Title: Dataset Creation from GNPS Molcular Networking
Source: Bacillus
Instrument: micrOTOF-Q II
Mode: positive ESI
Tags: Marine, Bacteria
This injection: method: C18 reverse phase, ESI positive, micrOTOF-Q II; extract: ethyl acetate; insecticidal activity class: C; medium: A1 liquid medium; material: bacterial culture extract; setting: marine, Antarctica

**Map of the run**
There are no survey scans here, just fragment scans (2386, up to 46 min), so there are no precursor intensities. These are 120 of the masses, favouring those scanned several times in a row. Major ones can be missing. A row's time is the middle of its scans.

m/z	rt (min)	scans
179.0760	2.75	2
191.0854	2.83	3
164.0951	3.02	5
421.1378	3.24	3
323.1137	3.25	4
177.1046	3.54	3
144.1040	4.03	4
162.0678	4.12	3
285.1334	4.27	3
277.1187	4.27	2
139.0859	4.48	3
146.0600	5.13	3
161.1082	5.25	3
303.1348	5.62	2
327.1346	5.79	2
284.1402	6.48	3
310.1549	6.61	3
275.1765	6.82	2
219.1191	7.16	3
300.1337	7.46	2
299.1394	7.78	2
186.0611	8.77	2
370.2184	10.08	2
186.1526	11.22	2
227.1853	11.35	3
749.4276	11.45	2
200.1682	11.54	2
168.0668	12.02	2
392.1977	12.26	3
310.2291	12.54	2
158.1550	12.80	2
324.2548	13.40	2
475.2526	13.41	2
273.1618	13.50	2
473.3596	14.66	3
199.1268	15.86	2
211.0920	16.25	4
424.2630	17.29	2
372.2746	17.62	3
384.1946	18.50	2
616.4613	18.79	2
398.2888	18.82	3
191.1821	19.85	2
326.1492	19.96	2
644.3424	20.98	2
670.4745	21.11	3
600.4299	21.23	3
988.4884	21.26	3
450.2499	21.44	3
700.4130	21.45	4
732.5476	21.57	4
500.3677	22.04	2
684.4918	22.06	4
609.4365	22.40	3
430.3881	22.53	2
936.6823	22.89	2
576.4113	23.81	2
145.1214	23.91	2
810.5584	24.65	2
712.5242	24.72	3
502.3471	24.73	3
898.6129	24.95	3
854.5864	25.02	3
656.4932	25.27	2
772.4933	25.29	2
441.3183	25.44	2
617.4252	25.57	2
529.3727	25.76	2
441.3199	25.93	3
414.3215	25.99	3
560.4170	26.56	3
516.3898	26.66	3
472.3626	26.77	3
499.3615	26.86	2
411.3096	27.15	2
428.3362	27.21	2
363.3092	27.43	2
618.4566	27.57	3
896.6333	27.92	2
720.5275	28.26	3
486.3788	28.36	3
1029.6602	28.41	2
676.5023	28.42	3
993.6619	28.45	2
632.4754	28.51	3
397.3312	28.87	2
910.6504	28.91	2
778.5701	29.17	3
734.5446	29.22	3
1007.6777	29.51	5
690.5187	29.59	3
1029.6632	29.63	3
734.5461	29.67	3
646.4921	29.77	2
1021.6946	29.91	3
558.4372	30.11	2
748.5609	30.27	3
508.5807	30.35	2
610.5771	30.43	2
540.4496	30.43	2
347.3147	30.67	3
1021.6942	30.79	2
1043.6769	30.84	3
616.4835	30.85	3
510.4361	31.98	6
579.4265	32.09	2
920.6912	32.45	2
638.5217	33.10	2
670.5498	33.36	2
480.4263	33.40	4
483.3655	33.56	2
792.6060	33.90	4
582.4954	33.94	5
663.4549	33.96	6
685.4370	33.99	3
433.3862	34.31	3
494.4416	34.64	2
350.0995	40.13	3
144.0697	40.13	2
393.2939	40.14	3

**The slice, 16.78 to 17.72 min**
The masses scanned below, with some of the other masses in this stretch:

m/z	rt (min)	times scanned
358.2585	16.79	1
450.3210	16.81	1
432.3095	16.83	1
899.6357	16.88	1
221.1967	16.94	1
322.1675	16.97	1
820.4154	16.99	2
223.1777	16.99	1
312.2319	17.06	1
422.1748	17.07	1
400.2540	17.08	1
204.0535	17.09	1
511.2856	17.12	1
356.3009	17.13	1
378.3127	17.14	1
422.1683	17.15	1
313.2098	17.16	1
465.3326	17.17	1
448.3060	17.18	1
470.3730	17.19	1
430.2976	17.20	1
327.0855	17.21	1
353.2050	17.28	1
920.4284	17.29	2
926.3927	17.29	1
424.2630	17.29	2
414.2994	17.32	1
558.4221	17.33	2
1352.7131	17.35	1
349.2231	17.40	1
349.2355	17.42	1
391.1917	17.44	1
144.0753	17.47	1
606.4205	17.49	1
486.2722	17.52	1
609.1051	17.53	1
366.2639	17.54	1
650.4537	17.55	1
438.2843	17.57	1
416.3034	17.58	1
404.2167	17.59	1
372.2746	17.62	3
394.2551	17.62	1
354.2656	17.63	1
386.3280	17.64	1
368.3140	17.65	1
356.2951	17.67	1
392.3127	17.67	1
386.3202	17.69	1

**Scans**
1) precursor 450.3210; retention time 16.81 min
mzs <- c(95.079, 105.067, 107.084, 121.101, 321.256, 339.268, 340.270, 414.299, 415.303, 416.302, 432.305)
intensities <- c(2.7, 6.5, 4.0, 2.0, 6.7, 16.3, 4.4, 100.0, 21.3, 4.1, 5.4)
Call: [M+H]+ of C26H43NO5: Glycoursodeoxycholic acid, CC(CCC(=O)NCC(=O)O)C1CCC2C3C(O)CC4CC(O)CCC4(C)C3CCC12C, or an isomer much like it. (p = 1.00). Likely class: Steroids and steroid derivatives.
Assigned peaks:
- 432.305 C26H42NO4+ (H2O lost)
- 414.299 C26H40NO3+ (2 H2O lost)
- 339.268 C24H35O+
- 321.256 C24H33+

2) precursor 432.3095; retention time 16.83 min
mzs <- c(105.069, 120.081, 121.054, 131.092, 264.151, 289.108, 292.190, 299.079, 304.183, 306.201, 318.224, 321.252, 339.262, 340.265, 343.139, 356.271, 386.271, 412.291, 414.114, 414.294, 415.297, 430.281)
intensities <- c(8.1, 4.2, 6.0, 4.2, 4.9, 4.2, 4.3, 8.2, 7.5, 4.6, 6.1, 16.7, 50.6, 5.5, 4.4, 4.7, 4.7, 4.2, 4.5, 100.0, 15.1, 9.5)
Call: Appears at about the same time as scan 1, and together they fit one molecule, C26H43NO5, as [M+H]+ there and [M+H-H2O]+ here. The ion is then C26H42NO4+.
Assigned peaks:
- 414.294 C26H40NO3+ (H2O lost)
- 386.271 C24H36NO3+ (C2H6O lost)
- 306.201 C18H28NO3+
- 292.190 C17H26NO3+
- 120.081 C8H10N+
- 105.069 C8H9+

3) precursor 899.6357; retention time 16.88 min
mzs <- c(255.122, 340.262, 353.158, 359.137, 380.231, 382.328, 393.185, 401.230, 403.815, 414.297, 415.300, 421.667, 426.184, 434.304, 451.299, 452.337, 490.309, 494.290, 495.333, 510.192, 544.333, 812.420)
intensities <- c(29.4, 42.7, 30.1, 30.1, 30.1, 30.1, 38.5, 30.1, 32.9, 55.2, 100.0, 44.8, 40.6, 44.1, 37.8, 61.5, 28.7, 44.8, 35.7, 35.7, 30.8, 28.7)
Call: Comes out with scan 1, and the two masses fit one molecule, C26H43NO5, as [M+H]+ there and [2M+H]+ here. That would make the ion C52H87N2O10+.
Structure candidates for C26H43NO5 [2M+H]+, most likely first:
- glycodeoxycholic acid, CC(CCC(=O)NCC(=O)O)C1CCC2C3CCC4CC(O)CCC4(C)C3CC(O)C12C 0.15
- Glycoursodeoxycholic acid, CC(CCC(=O)NCC(=O)O)C1CCC2C3C(O)CC4CC(O)CCC4(C)C3CCC12C 0.08
- Glycohyodeoxycholic acid, CC(CCC(=O)NCC(=O)O)C1CCC2C3CC(O)C4CC(O)CCC4(C)C3CCC12C 0.06
- CC(CCC(=O)NCOC=O)C1CCC2C3C(O)CC4CC(O)CCC4(C)C3CCC12C 0.04
- none of these 0.67
Assigned peaks:
- 495.333 C28H47O7+
- 452.337 C26H46NO5+
- 414.297 C26H40NO3+
- 382.328 C23H44NO3+
- 359.137 C22H19N2O3+
- 340.262 C23H34NO+
- 255.122 C13H19O5+

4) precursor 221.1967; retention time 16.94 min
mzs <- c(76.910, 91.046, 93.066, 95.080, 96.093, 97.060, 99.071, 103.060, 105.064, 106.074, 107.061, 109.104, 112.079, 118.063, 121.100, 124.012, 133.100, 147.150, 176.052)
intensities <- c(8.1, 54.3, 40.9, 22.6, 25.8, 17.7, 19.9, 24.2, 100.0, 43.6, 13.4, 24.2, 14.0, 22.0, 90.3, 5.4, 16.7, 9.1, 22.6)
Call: Fragments with one fitting formula: 147.150 C7H19N2O+, 105.064 C3H9N2O2+. No confident formula. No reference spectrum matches.

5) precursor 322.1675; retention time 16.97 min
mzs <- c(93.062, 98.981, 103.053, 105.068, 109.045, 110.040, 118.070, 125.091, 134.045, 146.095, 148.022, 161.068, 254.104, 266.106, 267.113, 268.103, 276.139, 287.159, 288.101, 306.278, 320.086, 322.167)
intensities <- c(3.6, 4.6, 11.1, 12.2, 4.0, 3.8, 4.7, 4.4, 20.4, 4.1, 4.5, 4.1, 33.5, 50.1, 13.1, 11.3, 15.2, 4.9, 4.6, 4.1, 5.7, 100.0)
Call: Precursor loses C5H8 to 254.104. Formula candidates: C14H28NO5S+ 0.11. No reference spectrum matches.

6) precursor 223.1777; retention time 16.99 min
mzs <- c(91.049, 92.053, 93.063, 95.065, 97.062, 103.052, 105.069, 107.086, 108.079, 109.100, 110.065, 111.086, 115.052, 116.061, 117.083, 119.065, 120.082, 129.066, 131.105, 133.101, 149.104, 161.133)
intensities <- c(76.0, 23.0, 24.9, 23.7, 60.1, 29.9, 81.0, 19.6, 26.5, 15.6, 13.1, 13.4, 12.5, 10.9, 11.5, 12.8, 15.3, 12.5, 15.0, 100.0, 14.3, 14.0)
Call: No confident formula. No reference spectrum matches.

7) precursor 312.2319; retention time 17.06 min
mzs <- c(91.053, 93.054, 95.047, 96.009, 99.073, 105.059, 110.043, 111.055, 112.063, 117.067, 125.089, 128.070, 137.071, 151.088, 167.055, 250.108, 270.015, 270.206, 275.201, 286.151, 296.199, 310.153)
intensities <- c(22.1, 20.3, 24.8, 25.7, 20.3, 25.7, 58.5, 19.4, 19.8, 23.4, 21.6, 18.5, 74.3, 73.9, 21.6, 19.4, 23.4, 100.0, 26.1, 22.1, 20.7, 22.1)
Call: Fragments with one fitting formula: 111.055 C5H7N2O+, 96.009 C4H2NO2+. No confident formula. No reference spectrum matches.

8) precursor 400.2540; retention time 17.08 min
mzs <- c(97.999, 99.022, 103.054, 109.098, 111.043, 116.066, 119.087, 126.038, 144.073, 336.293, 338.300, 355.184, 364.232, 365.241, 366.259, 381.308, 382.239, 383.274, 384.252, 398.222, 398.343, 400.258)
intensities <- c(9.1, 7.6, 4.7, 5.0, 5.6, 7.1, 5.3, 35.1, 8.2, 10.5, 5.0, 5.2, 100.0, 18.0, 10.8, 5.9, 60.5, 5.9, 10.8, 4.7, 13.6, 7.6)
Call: Precursor loses H2O to 382.239, 2 H2O to 364.232. Formula candidates: C21H38NO4S+ 0.10. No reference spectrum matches.

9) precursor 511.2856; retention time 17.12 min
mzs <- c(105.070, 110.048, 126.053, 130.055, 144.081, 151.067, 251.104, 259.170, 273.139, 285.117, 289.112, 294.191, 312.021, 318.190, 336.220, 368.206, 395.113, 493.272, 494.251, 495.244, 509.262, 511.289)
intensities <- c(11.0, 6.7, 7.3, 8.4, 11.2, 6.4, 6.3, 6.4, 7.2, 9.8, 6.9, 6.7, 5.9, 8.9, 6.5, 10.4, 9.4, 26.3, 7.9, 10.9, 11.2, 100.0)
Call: Precursor loses H2O to 493.272. Formula candidates: C26H43N2O6S+ 0.14. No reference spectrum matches.

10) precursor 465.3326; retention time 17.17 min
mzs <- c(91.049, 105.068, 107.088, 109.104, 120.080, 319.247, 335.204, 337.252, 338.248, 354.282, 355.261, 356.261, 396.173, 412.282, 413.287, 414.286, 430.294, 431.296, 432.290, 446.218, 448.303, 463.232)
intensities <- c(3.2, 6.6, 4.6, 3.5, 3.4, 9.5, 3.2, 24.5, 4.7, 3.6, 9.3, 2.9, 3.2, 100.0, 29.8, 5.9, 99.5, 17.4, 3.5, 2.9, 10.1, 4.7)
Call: Likely formula C26H41NO5 ([M+NH4]+, ion C26H45N2O5+). (p = 0.96). Likely class: Steroids and steroid derivatives.
Assigned peaks:
- 448.303 C26H42NO5+ (NH3 lost)
- 430.294 C26H40NO4+ (H2O + NH3 lost)
- 412.282 C26H38NO3+ (2 H2O + NH3 lost)
- 338.248 C23H32NO+
- 337.252 C24H33O+
- 319.247 C17H35O5+
- 105.068 C8H9+

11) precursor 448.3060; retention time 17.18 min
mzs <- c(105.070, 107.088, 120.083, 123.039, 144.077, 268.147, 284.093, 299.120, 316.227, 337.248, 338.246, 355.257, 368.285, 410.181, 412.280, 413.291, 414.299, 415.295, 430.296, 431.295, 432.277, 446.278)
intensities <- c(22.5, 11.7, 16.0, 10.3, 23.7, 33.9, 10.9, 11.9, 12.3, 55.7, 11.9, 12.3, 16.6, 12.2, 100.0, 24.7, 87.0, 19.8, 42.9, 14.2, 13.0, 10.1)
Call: Elutes with scan 10, and together they fit one molecule, C26H41NO5, as [M+NH4]+ there and [M+H]+ here. So this ion is probably C26H42NO5+.
Assigned peaks:
- 432.277 C25H38NO5+ (CH4 lost)
- 430.296 C26H40NO4+ (H2O lost)
- 412.280 C26H38NO3+ (2 H2O lost)
- 355.257 C24H35O2+ (C2H7NO3 lost)
- 338.246 C23H32NO+
- 337.248 C24H33O+
- 316.227 C20H30NO2+
- 105.070 C8H9+

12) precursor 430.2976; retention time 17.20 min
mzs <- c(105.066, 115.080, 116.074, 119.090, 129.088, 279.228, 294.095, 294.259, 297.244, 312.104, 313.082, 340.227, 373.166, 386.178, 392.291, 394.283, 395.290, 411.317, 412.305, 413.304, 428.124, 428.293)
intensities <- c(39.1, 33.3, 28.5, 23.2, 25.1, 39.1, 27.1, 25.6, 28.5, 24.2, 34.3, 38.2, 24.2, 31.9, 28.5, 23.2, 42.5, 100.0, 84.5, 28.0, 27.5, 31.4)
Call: Tentative composition C26H40NO4+. This scan alone may not settle the call. Much of the strong signal is not assigned to this ion.

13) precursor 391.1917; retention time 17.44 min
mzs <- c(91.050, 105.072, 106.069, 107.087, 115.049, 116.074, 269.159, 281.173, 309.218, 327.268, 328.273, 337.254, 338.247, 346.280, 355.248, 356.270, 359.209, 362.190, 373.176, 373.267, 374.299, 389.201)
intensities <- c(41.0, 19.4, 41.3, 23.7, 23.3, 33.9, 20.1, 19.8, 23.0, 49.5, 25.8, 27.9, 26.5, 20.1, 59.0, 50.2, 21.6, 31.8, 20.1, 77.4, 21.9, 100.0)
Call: Precursor loses H2O to 373.176. Fragments with one fitting formula: 107.087 C8H11+. No confident formula. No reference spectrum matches.

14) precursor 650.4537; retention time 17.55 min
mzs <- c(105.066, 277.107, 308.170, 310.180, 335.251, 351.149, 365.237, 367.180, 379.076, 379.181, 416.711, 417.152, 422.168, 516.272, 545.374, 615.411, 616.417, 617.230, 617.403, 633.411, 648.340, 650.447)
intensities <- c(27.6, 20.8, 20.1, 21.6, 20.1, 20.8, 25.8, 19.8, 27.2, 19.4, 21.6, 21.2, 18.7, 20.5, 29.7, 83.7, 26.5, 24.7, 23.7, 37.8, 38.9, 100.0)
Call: Precursor loses H2O + NH3 to 615.411. No confident formula. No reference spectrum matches.

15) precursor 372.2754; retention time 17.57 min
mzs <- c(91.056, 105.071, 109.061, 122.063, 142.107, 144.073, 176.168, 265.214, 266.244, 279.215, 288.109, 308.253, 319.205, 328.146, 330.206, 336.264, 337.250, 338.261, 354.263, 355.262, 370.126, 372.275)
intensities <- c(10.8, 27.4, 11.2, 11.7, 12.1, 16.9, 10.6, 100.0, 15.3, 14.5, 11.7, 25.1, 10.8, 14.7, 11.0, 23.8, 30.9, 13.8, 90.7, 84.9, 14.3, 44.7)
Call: Tentative composition C20H38NO5+.

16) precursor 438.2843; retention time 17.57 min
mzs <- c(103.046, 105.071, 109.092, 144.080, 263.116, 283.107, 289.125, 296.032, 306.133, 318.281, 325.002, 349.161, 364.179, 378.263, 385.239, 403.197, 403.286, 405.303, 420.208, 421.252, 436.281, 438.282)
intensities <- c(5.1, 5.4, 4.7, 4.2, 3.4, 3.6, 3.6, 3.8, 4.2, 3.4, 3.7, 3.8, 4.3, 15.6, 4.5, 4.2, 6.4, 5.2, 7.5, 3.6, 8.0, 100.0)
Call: Precursor loses NH3 to 421.252, C2H4O2 to 378.263. No confident formula. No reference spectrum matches.

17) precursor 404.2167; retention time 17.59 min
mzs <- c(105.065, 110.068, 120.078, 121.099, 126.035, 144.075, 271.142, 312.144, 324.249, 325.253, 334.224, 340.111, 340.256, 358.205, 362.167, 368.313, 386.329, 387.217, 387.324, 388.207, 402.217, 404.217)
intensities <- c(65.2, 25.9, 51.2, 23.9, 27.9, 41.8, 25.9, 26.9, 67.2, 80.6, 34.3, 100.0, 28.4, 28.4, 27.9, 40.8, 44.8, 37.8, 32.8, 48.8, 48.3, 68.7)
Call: Precursor loses C3H6 to 362.167, HPO3 to 324.249. No confident formula. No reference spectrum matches.

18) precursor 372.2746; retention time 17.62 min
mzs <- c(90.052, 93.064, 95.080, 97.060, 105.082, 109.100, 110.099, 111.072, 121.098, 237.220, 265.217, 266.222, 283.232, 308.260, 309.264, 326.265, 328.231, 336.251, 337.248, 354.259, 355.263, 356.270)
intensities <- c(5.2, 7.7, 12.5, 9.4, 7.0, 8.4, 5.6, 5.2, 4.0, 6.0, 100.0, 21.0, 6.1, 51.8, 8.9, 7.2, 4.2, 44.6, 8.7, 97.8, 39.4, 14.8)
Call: Likely formula C20H37NO5 ([M+H]+, ion C20H38NO5+). (p = 0.88).
Assigned peaks:
- 354.259 C20H36NO4+ (H2O lost)
- 336.251 C20H34NO3+ (2 H2O lost)
- 326.265 C19H36NO3+ (CH2O2 lost)
- 308.260 C19H34NO2+ (CH2O2 + H2O lost)
- 265.217 C17H29O2+
- 237.220 C16H29O+
- 109.100 C8H13+

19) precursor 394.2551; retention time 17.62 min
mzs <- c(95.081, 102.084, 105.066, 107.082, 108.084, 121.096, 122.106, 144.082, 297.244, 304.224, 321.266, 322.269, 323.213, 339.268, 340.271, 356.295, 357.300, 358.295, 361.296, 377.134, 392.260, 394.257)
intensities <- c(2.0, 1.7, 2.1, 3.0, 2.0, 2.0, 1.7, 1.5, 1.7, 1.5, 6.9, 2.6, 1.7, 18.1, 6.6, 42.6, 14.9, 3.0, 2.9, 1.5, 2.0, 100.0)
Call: Appears at about the same time as scan 18, and the two masses fit one molecule, C20H37NO5, as [M+H]+ there and [M+Na]+ here. The ion is then C20H37NNaO5+.

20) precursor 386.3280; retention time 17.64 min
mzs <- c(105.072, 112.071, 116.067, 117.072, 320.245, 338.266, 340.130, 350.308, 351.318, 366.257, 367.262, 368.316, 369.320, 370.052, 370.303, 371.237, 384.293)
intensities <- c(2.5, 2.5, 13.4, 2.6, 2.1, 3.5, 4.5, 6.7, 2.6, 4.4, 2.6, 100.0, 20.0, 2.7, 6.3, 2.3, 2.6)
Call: Tentative composition C22H44NO4+. (p = 0.84).
Assigned peaks:
- 368.316 C22H42NO3+ (H2O lost)
- 350.308 C22H40NO2+ (2 H2O lost)

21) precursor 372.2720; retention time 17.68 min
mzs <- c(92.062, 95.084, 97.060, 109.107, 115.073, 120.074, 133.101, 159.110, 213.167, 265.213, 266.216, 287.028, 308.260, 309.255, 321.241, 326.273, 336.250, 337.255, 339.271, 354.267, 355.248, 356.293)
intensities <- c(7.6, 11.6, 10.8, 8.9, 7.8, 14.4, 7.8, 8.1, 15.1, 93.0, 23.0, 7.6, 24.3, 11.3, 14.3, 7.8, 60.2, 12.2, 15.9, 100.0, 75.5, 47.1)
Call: Likely formula C20H37NO5 ([M+H]+, ion C20H38NO5+). This scan alone may not settle the call. (p = 0.81).
Assigned peaks:
- 355.248 C20H35O5+ (NH3 lost)
- 336.250 C20H34NO3+ (2 H2O lost)
- 308.260 C19H34NO2+ (CH2O2 + H2O lost)
- 265.213 C17H29O2+
- 133.101 C10H13+
- 95.084 C7H11+

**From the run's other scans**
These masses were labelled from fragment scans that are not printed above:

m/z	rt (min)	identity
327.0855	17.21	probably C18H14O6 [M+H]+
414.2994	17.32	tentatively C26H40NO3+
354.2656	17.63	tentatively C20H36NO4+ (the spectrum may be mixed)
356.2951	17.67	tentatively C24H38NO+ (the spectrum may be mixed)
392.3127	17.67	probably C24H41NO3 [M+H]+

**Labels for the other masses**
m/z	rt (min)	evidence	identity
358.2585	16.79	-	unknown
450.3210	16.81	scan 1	Glycoursodeoxycholic acid or an isomer, C26H43NO5 [M+H]+
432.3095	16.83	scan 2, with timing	probably [M+H-H2O]+ of the molecule that gives 450.3210 (Glycoursodeoxycholic acid or an isomer)
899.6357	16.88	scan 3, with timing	probably [2M+H]+ of the molecule that gives 450.3210 (Glycoursodeoxycholic acid or an isomer)
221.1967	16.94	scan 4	unknown
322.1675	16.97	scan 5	unknown
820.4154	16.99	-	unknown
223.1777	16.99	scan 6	unknown
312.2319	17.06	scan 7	unknown
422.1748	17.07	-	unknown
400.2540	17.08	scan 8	unknown
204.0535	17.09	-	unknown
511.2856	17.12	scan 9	unknown
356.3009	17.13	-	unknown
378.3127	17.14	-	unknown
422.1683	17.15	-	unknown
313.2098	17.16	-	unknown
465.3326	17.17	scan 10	probably C26H41NO5 [M+NH4]+
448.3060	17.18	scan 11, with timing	probably [M+H]+ of the molecule that gives 465.3326 (C26H41NO5)
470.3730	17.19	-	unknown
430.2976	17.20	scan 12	tentatively C26H40NO4+ (the spectrum may be mixed)
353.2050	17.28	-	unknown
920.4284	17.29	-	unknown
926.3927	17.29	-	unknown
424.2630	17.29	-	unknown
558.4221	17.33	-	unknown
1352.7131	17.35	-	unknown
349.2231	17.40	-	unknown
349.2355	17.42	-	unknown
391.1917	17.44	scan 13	unknown
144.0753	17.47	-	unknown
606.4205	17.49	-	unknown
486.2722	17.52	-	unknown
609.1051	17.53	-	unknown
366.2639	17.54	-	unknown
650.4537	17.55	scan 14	unknown
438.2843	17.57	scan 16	unknown
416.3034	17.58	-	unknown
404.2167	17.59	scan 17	unknown
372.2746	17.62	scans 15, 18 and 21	probably C20H37NO5 [M+H]+
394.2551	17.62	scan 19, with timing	probably [M+Na]+ of the molecule that gives 372.2746 (C20H37NO5)
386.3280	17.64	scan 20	tentatively C22H44NO4+
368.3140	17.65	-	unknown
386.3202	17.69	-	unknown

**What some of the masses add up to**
- At 16.81 min, 3 masses probably come from one molecule, Glycoursodeoxycholic acid or an isomer (C26H43NO5): 450.3210 [M+H]+, 432.3095 [M+H-H2O]+ and 899.6357 [2M+H]+.
- At 17.17 min, 2 masses probably come from one molecule, C26H41NO5: 465.3326 [M+NH4]+ and 448.3060 [M+H]+.
- At 17.62 min, 2 masses probably come from one molecule, C20H37NO5: 372.2746 [M+H]+ and 394.2551 [M+Na]+.